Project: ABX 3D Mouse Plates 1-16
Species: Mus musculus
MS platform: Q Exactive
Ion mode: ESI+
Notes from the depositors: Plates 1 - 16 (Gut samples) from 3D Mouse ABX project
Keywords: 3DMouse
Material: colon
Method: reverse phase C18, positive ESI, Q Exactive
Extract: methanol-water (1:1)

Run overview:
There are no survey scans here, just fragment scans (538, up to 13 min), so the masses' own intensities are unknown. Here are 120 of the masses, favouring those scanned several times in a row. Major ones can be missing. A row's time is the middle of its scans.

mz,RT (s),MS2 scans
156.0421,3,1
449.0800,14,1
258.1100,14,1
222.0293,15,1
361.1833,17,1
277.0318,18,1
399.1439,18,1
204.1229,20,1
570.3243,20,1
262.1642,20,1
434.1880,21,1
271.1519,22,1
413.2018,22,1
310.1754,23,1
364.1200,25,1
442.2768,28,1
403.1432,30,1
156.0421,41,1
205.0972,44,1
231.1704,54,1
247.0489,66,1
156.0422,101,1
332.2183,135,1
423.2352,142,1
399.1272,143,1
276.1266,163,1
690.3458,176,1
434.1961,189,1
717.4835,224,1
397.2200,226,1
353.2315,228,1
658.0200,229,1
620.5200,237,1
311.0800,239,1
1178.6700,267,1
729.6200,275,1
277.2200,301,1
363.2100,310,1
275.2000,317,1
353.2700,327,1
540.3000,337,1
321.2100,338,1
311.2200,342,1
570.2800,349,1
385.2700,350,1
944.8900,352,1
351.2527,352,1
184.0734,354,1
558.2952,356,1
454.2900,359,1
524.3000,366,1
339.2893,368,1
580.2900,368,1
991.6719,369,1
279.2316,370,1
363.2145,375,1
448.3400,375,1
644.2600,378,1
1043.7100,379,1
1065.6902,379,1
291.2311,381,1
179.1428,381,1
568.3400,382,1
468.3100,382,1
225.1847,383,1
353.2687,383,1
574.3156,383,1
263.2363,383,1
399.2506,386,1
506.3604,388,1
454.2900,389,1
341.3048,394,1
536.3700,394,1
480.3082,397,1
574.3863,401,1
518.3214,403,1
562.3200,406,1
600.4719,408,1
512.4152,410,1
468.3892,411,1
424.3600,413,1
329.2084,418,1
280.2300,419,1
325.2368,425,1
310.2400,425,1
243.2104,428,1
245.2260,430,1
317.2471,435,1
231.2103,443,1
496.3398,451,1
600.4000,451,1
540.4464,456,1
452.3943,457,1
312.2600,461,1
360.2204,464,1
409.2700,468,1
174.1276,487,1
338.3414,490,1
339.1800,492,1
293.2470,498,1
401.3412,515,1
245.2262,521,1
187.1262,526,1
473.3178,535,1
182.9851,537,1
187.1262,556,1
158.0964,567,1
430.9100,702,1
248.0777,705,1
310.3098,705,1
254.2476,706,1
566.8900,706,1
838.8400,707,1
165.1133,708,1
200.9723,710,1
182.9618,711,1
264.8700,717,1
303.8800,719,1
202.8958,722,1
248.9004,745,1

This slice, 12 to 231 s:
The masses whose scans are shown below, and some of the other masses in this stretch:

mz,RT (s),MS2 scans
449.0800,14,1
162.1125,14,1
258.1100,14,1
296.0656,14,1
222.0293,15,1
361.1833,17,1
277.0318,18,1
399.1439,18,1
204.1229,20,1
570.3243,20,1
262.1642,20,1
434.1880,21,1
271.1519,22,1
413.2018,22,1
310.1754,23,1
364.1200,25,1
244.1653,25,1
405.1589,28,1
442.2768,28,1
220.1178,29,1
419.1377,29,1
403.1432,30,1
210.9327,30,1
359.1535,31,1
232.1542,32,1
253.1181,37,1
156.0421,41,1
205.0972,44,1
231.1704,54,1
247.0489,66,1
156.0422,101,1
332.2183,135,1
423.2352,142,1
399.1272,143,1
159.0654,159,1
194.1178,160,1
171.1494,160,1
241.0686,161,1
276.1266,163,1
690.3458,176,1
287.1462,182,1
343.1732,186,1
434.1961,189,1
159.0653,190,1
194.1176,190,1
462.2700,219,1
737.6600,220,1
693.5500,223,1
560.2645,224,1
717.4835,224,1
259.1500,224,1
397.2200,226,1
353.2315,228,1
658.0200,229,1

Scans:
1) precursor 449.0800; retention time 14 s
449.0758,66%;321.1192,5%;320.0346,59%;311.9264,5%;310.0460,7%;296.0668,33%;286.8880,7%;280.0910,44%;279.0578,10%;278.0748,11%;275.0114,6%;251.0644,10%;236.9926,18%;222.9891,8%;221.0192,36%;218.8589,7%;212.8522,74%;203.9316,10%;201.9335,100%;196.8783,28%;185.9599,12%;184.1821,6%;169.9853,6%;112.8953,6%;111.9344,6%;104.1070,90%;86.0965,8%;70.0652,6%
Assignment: By mass alone: 104.1070 C5H14NO+, 86.0965 C5H12N+, 70.0652 C4H8N+. Possible markers: 104.1070 (choline).

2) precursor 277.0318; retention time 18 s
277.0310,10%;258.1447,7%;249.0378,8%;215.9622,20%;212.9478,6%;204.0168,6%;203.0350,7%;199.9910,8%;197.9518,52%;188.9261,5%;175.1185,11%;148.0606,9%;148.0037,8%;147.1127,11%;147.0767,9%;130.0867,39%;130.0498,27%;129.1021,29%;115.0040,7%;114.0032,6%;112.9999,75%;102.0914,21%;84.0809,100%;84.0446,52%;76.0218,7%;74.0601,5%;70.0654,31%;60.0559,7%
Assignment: By mass alone: 148.0606 C5H10NO4+, 130.0498 C5H8NO3+, 84.0446 C4H6NO+, 74.0601 C3H8NO+, 70.0654 C4H8N+. Possible markers: 84.0446 (glutamate or glutamine fragment), 70.0654 (proline immonium).

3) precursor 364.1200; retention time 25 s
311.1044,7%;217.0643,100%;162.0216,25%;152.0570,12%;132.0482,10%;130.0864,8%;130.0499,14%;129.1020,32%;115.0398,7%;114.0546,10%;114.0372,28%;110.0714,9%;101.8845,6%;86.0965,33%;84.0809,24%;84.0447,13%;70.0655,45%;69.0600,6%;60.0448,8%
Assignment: Tentative composition C12H23NNaO10+. This ion alone may not settle the call. Much of the strong signal is not assigned to this ion.

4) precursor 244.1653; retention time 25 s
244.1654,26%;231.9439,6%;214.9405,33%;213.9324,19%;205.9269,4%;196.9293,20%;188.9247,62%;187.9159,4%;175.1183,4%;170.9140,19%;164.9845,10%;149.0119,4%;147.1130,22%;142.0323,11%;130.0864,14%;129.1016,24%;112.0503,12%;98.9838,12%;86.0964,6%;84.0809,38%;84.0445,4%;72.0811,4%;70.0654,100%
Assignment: Ion C11H22N3O3+, likely [M+H]+ of C11H21N3O3; structure open. Estimated probability 0.84. Class: Carboxylic acids and derivatives. A better scan would help confirm this.
Peak assignments: 70.0654 = C4H8N+; 72.0811 = C4H10N+; 84.0445 = C4H6NO+; 84.0809 = C5H10N+; 86.0964 = C5H12N+; 112.0503 = C4H6N3O+; 129.1016 = C6H13N2O+; 130.0864 = C6H12NO2+; 147.1130 = C6H15N2O2+ loss of C5H7NO; 244.1654 = C11H22N3O3+ precursor

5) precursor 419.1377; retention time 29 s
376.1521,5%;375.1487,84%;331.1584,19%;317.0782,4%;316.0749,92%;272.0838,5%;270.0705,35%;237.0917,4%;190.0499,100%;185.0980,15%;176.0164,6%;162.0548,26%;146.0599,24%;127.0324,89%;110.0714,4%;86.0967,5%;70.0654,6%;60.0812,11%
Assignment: Losses from the precursor: CO2 to 375.1487. Tentative formulas, best first: C19H23N4O5S+, score 0.74. Top candidate: [M+H]+ of C19H22N4O5S. If C19H23N4O5S+: peaks explained: 375.1487 C18H23N4O3S+, 331.1584 C17H23N4OS+, 316.0749 C15H14N3O3S+, 237.0917 C16H13O2+, 190.0499 C10H8NO3+, 176.0164 C9H6NOS+, 162.0548 C9H8NO2+, 146.0599 C9H8NO+, 127.0324 C5H7N2S+, 110.0714 C5H8N3+, 86.0967 C5H12N+, 70.0654 C4H8N+, 60.0812 C3H10N+.

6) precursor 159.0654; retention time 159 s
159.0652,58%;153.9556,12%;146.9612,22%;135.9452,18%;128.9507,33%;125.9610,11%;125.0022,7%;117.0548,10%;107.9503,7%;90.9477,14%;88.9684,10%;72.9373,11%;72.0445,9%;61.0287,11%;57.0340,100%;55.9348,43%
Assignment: Tentative composition C7H11O4+. May be an in-source fragment.

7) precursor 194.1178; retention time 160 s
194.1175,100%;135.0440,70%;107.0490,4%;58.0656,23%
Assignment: Tentatively (4-carboxyphenyl)methyl-trimethylazanium, C[N+](C)(C)Cc1ccc(C(=O)O)cc1 (C11H16NO2, [M]+). Estimated probability 0.58.
Candidates for C11H16NO2 [M]+, with the chance of each: (4-carboxyphenyl)methyl-trimethylazanium, C[N+](C)(C)Cc1ccc(C(=O)O)cc1 (0.58); (3-carboxyphenyl)methyl-trimethylazanium, C[N+](C)(C)Cc1cccc(C(=O)O)c1 (0.06); not listed (0.36)
Peak assignments: 58.0656 = C3H8N+; 107.0490 = C7H7O+ loss of C4H9NO; 135.0440 = C8H7O2+ loss of C3H9N; 194.1175 = C11H16NO2+ precursor

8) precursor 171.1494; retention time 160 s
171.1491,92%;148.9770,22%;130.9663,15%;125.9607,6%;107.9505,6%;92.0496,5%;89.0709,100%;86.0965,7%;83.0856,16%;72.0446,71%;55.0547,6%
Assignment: Tentatively 3-Cyclohexyl-1,1-dimethylurea, CN(C)C(=O)NC1CCCCC1 (C9H18N2O, [M+H]+). Estimated probability 0.57.
Candidates for C9H18N2O [M+H]+, with the chance of each: 3-Cyclohexyl-1,1-dimethylurea, CN(C)C(=O)NC1CCCCC1 (0.57); not listed (0.43)
Peak assignments: 55.0547 = C4H7+; 72.0446 = C3H6NO+ loss of C6H13N; 83.0856 = C6H11+ loss of C3H8N2O; 86.0965 = C5H12N+ loss of C4H7NO; 89.0709 = C3H9N2O+ loss of C6H10; 92.0496 = C6H6N+; 171.1491 = C9H19N2O+ precursor

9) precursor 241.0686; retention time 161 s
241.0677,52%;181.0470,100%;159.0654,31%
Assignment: Likely triacetin, CC(=O)OCC(COC(C)=O)OC(C)=O (C9H14O6, [M+Na]+). Estimated probability 0.78. Class: Glycerolipids.
Candidates for C9H14O6 [M+Na]+, with the chance of each: triacetin, CC(=O)OCC(COC(C)=O)OC(C)=O (0.78); not listed (0.22)
Peak assignments: 159.0654 = C7H11O4+ loss of C2H3NaO2; 181.0470 = C7H10NaO4+ loss of C2H4O2; 241.0677 = C9H14NaO6+ precursor

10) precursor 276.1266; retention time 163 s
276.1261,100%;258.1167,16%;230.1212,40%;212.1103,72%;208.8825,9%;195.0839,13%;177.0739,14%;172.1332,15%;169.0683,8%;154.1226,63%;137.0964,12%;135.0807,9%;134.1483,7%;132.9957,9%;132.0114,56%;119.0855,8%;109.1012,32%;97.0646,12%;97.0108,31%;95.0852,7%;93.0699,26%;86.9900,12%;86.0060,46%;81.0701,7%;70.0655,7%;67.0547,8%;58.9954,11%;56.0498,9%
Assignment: Tentatively 2-(7-carboxyheptyl)-1,3-thiazolidine-4-carboxylic acid, O=C(O)CCCCCCCC1NC(C(=O)O)CS1 (C12H21NO4S, [M+H]+). Estimated probability 0.66.
Candidates for C12H21NO4S [M+H]+, with the chance of each: 2-(7-carboxyheptyl)-1,3-thiazolidine-4-carboxylic acid, O=C(O)CCCCCCCC1NC(C(=O)O)CS1 (0.66); not listed (0.34)
Peak assignments: 56.0498 = C3H6N+; 58.9954 = C2H3S+; 67.0547 = C5H7+; 70.0655 = C4H8N+; 81.0701 = C6H9+; 86.0060 = C3H4NS+; 86.9900 = C3H3OS+; 93.0699 = C7H9+; 95.0852 = C7H11+; 97.0108 = C5H5S+; 97.0646 = C6H9O+; 109.1012 = C8H13+; 119.0855 = C9H11+; 132.0114 = C4H6NO2S+; 132.9957 = C4H5O3S+; 135.0807 = C9H11O+; 137.0964 = C9H13O+; 154.1226 = C9H16NO+; 169.0683 = C9H13OS+; 172.1332 = C9H18NO2+; 177.0739 = C11H13S+; 195.0839 = C11H15OS+; 212.1103 = C11H18NOS+ loss of CH2O2 + H2O; 230.1212 = C11H20NO2S+ loss of CH2O2; 258.1167 = C12H20NO3S+ loss of H2O; 276.1261 = C12H22NO4S+ precursor

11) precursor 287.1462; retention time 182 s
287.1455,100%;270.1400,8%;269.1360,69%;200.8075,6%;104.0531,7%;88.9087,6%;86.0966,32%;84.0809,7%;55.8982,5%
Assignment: Losses from the precursor: H2O to 269.1360. By mass alone: 86.0966 C5H12N+, 84.0809 C5H10N+. Possible markers: 86.0966 (leucine or isoleucine immonium).

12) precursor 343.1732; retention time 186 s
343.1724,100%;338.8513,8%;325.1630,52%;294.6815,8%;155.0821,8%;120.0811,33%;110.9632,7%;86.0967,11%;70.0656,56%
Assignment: Losses from the precursor: H2O to 325.1630. By mass alone: 155.0821 C7H11N2O2+, 120.0811 C8H10N+, 86.0967 C5H12N+, 70.0656 C4H8N+. Possible markers: 120.0811 (phenylalanine immonium), 86.0967 (leucine or isoleucine immonium), 70.0656 (proline immonium).

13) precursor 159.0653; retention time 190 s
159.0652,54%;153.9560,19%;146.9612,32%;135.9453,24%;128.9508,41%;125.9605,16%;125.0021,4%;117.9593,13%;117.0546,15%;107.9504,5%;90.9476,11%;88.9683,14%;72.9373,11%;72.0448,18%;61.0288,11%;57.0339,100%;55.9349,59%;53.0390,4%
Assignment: Tentative composition C7H11O4+. May be an in-source fragment.

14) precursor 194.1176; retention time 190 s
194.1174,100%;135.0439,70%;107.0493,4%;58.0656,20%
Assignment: Tentatively (4-carboxyphenyl)methyl-trimethylazanium, C[N+](C)(C)Cc1ccc(C(=O)O)cc1 (C11H16NO2, [M]+). Estimated probability 0.58.
Candidates for C11H16NO2 [M]+, with the chance of each: (4-carboxyphenyl)methyl-trimethylazanium, C[N+](C)(C)Cc1ccc(C(=O)O)cc1 (0.58); (3-carboxyphenyl)methyl-trimethylazanium, C[N+](C)(C)Cc1cccc(C(=O)O)c1 (0.06); not listed (0.36)
Peak assignments: 58.0656 = C3H8N+; 107.0493 = C7H7O+ loss of C4H9NO; 135.0439 = C8H7O2+ loss of C3H9N; 194.1174 = C11H16NO2+ precursor

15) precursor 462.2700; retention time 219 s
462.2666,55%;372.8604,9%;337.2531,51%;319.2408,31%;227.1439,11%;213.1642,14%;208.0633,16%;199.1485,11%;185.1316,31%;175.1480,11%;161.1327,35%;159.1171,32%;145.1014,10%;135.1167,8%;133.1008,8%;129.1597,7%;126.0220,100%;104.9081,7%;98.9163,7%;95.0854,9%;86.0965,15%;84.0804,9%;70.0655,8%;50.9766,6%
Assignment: By mass alone: 161.1327 C12H17+, 159.1171 C12H15+, 145.1014 C11H13+, 135.1167 C10H15+, 133.1008 C10H13+, 95.0854 C7H11+, 86.0965 C5H12N+, 84.0804 C5H10N+, 70.0655 C4H8N+.

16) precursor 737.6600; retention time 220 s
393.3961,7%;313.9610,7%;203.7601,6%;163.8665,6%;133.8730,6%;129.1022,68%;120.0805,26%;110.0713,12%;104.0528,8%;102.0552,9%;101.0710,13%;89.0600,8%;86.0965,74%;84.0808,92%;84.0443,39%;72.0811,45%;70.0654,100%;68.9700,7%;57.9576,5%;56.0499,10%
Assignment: By mass alone: 129.1022 C6H13N2O+, 120.0805 C8H10N+, 110.0713 C5H8N3+, 102.0552 C4H8NO2+, 101.0710 C4H9N2O+, 89.0600 C4H9O2+, 86.0965 C5H12N+, 84.0808 C5H10N+, 84.0443 C4H6NO+, 72.0811 C4H10N+, 70.0654 C4H8N+, 56.0499 C3H6N+. Possible markers: 120.0805 (phenylalanine immonium), 86.0965 (leucine or isoleucine immonium), 84.0808 (lysine or pipecolate immonium).

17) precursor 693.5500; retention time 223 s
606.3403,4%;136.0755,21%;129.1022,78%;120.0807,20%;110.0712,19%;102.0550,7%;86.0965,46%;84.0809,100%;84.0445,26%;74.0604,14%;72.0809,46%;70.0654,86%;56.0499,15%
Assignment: By mass alone: 136.0755 C8H10NO+, 129.1022 C6H13N2O+, 120.0807 C8H10N+, 110.0712 C5H8N3+, 102.0550 C4H8NO2+, 86.0965 C5H12N+, 84.0809 C5H10N+, 84.0445 C4H6NO+, 74.0604 C3H8NO+, 72.0809 C4H10N+, 70.0654 C4H8N+, 56.0499 C3H6N+. Possible markers: 136.0755 (tyrosine immonium), 120.0807 (phenylalanine immonium), 110.0712 (histidine immonium).

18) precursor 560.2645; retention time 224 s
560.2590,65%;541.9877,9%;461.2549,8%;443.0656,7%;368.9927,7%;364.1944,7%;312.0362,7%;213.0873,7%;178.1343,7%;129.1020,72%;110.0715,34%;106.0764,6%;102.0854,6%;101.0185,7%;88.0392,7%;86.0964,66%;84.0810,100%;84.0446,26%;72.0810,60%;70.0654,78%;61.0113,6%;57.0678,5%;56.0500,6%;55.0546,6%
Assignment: By mass alone: 129.1020 C6H13N2O+, 110.0715 C5H8N3+, 88.0392 C3H6NO2+, 86.0964 C5H12N+, 84.0810 C5H10N+, 84.0446 C4H6NO+, 72.0810 C4H10N+, 70.0654 C4H8N+, 56.0500 C3H6N+, 55.0546 C4H7+. Possible markers: 110.0715 (histidine immonium), 86.0964 (leucine or isoleucine immonium), 84.0810 (lysine or pipecolate immonium).

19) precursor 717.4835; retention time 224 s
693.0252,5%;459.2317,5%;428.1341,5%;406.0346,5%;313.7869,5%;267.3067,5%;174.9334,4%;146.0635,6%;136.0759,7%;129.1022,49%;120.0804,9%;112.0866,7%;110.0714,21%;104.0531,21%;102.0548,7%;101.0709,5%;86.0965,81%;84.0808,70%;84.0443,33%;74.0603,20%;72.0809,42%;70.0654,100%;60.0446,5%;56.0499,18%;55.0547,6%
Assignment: By mass alone: 136.0759 C8H10NO+, 129.1022 C6H13N2O+, 120.0804 C8H10N+, 112.0866 C5H10N3+, 110.0714 C5H8N3+, 102.0548 C4H8NO2+, 86.0965 C5H12N+, 84.0808 C5H10N+, 84.0443 C4H6NO+, 74.0603 C3H8NO+, 72.0809 C4H10N+, 70.0654 C4H8N+, 56.0499 C3H6N+, 55.0547 C4H7+. Possible markers: 110.0714 (histidine immonium), 86.0965 (leucine or isoleucine immonium), 84.0808 (lysine or pipecolate immonium).

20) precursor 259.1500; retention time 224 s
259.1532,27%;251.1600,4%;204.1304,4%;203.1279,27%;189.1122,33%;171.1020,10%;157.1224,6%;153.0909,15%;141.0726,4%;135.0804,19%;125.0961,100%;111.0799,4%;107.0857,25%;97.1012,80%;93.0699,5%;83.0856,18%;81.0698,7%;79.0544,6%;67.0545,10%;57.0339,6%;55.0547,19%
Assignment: By mass alone: 107.0857 C8H11+, 97.1012 C7H13+, 93.0699 C7H9+, 83.0856 C6H11+, 81.0698 C6H9+, 79.0544 C6H7+, 67.0545 C5H7+, 57.0339 C3H5O+, 55.0547 C4H7+.

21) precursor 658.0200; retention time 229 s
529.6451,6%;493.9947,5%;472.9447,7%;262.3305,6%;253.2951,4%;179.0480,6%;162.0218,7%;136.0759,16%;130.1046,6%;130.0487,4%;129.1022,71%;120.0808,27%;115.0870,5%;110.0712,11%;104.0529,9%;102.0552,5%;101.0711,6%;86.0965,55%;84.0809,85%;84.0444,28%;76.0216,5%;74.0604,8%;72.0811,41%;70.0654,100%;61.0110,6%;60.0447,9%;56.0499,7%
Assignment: By mass alone: 136.0759 C8H10NO+, 129.1022 C6H13N2O+, 120.0808 C8H10N+, 110.0712 C5H8N3+, 101.0711 C4H9N2O+, 86.0965 C5H12N+, 84.0809 C5H10N+, 84.0444 C4H6NO+, 74.0604 C3H8NO+, 72.0811 C4H10N+, 70.0654 C4H8N+, 60.0447 C2H6NO+, 56.0499 C3H6N+. Possible markers: 136.0759 (tyrosine immonium), 120.0808 (phenylalanine immonium), 86.0965 (leucine or isoleucine immonium).

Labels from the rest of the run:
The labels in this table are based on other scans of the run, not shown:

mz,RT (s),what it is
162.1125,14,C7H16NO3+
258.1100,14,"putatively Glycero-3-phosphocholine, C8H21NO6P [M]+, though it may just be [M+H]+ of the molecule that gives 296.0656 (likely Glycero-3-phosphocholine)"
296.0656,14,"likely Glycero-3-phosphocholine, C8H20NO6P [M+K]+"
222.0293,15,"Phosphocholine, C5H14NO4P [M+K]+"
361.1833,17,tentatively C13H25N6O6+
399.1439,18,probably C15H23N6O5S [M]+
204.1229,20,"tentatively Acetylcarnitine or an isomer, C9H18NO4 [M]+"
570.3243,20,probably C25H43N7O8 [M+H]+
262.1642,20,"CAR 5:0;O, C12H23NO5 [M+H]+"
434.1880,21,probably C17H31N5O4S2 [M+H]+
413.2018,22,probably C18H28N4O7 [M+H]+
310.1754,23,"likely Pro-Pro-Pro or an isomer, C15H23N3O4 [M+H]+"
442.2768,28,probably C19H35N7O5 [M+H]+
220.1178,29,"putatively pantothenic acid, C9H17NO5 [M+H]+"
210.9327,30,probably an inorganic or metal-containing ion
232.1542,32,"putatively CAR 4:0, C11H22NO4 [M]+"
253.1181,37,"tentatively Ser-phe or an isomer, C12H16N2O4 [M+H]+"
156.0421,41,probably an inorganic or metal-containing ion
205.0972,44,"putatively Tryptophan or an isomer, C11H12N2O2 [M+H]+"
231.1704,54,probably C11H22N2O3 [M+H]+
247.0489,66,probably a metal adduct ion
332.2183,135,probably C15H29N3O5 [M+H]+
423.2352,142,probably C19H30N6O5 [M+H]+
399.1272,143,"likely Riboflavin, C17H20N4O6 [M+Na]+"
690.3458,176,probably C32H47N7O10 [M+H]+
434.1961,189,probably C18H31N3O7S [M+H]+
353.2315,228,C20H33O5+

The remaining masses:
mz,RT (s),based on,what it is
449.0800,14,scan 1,unknown
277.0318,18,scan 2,unknown
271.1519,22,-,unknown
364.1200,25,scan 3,tentatively C12H23NNaO10+ (the spectrum may be mixed)
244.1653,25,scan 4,probably C11H21N3O3 [M+H]+
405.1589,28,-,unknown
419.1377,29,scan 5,unknown
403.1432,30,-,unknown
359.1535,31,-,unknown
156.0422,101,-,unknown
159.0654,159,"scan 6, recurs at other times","tentatively C7H11O4+ (perhaps background, or a peak's tail)"
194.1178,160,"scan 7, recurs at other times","tentatively (4-carboxyphenyl)methyl-trimethylazanium, C11H16NO2 [M]+, usually a lab contaminant (perhaps background, or a peak's tail)"
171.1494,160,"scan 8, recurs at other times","tentatively 3-Cyclohexyl-1,1-dimethylurea, C9H18N2O [M+H]+ (perhaps background, or a peak's tail)"
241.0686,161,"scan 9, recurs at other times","likely triacetin, C9H14O6 [M+Na]+ (perhaps background, or a peak's tail)"
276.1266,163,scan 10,"tentatively 2-(7-carboxyheptyl)-1,3-thiazolidine-4-carboxylic acid, C12H21NO4S [M+H]+"
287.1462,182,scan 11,unknown
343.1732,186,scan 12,unknown
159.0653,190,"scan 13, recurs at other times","tentatively C7H11O4+ (perhaps background, or a peak's tail)"
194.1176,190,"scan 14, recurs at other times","tentatively (4-carboxyphenyl)methyl-trimethylazanium, C11H16NO2 [M]+, usually a lab contaminant (perhaps background, or a peak's tail)"
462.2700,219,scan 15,unknown
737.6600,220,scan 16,unknown
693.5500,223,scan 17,unknown
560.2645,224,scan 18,unknown
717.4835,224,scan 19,unknown
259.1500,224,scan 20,unknown
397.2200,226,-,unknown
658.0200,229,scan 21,unknown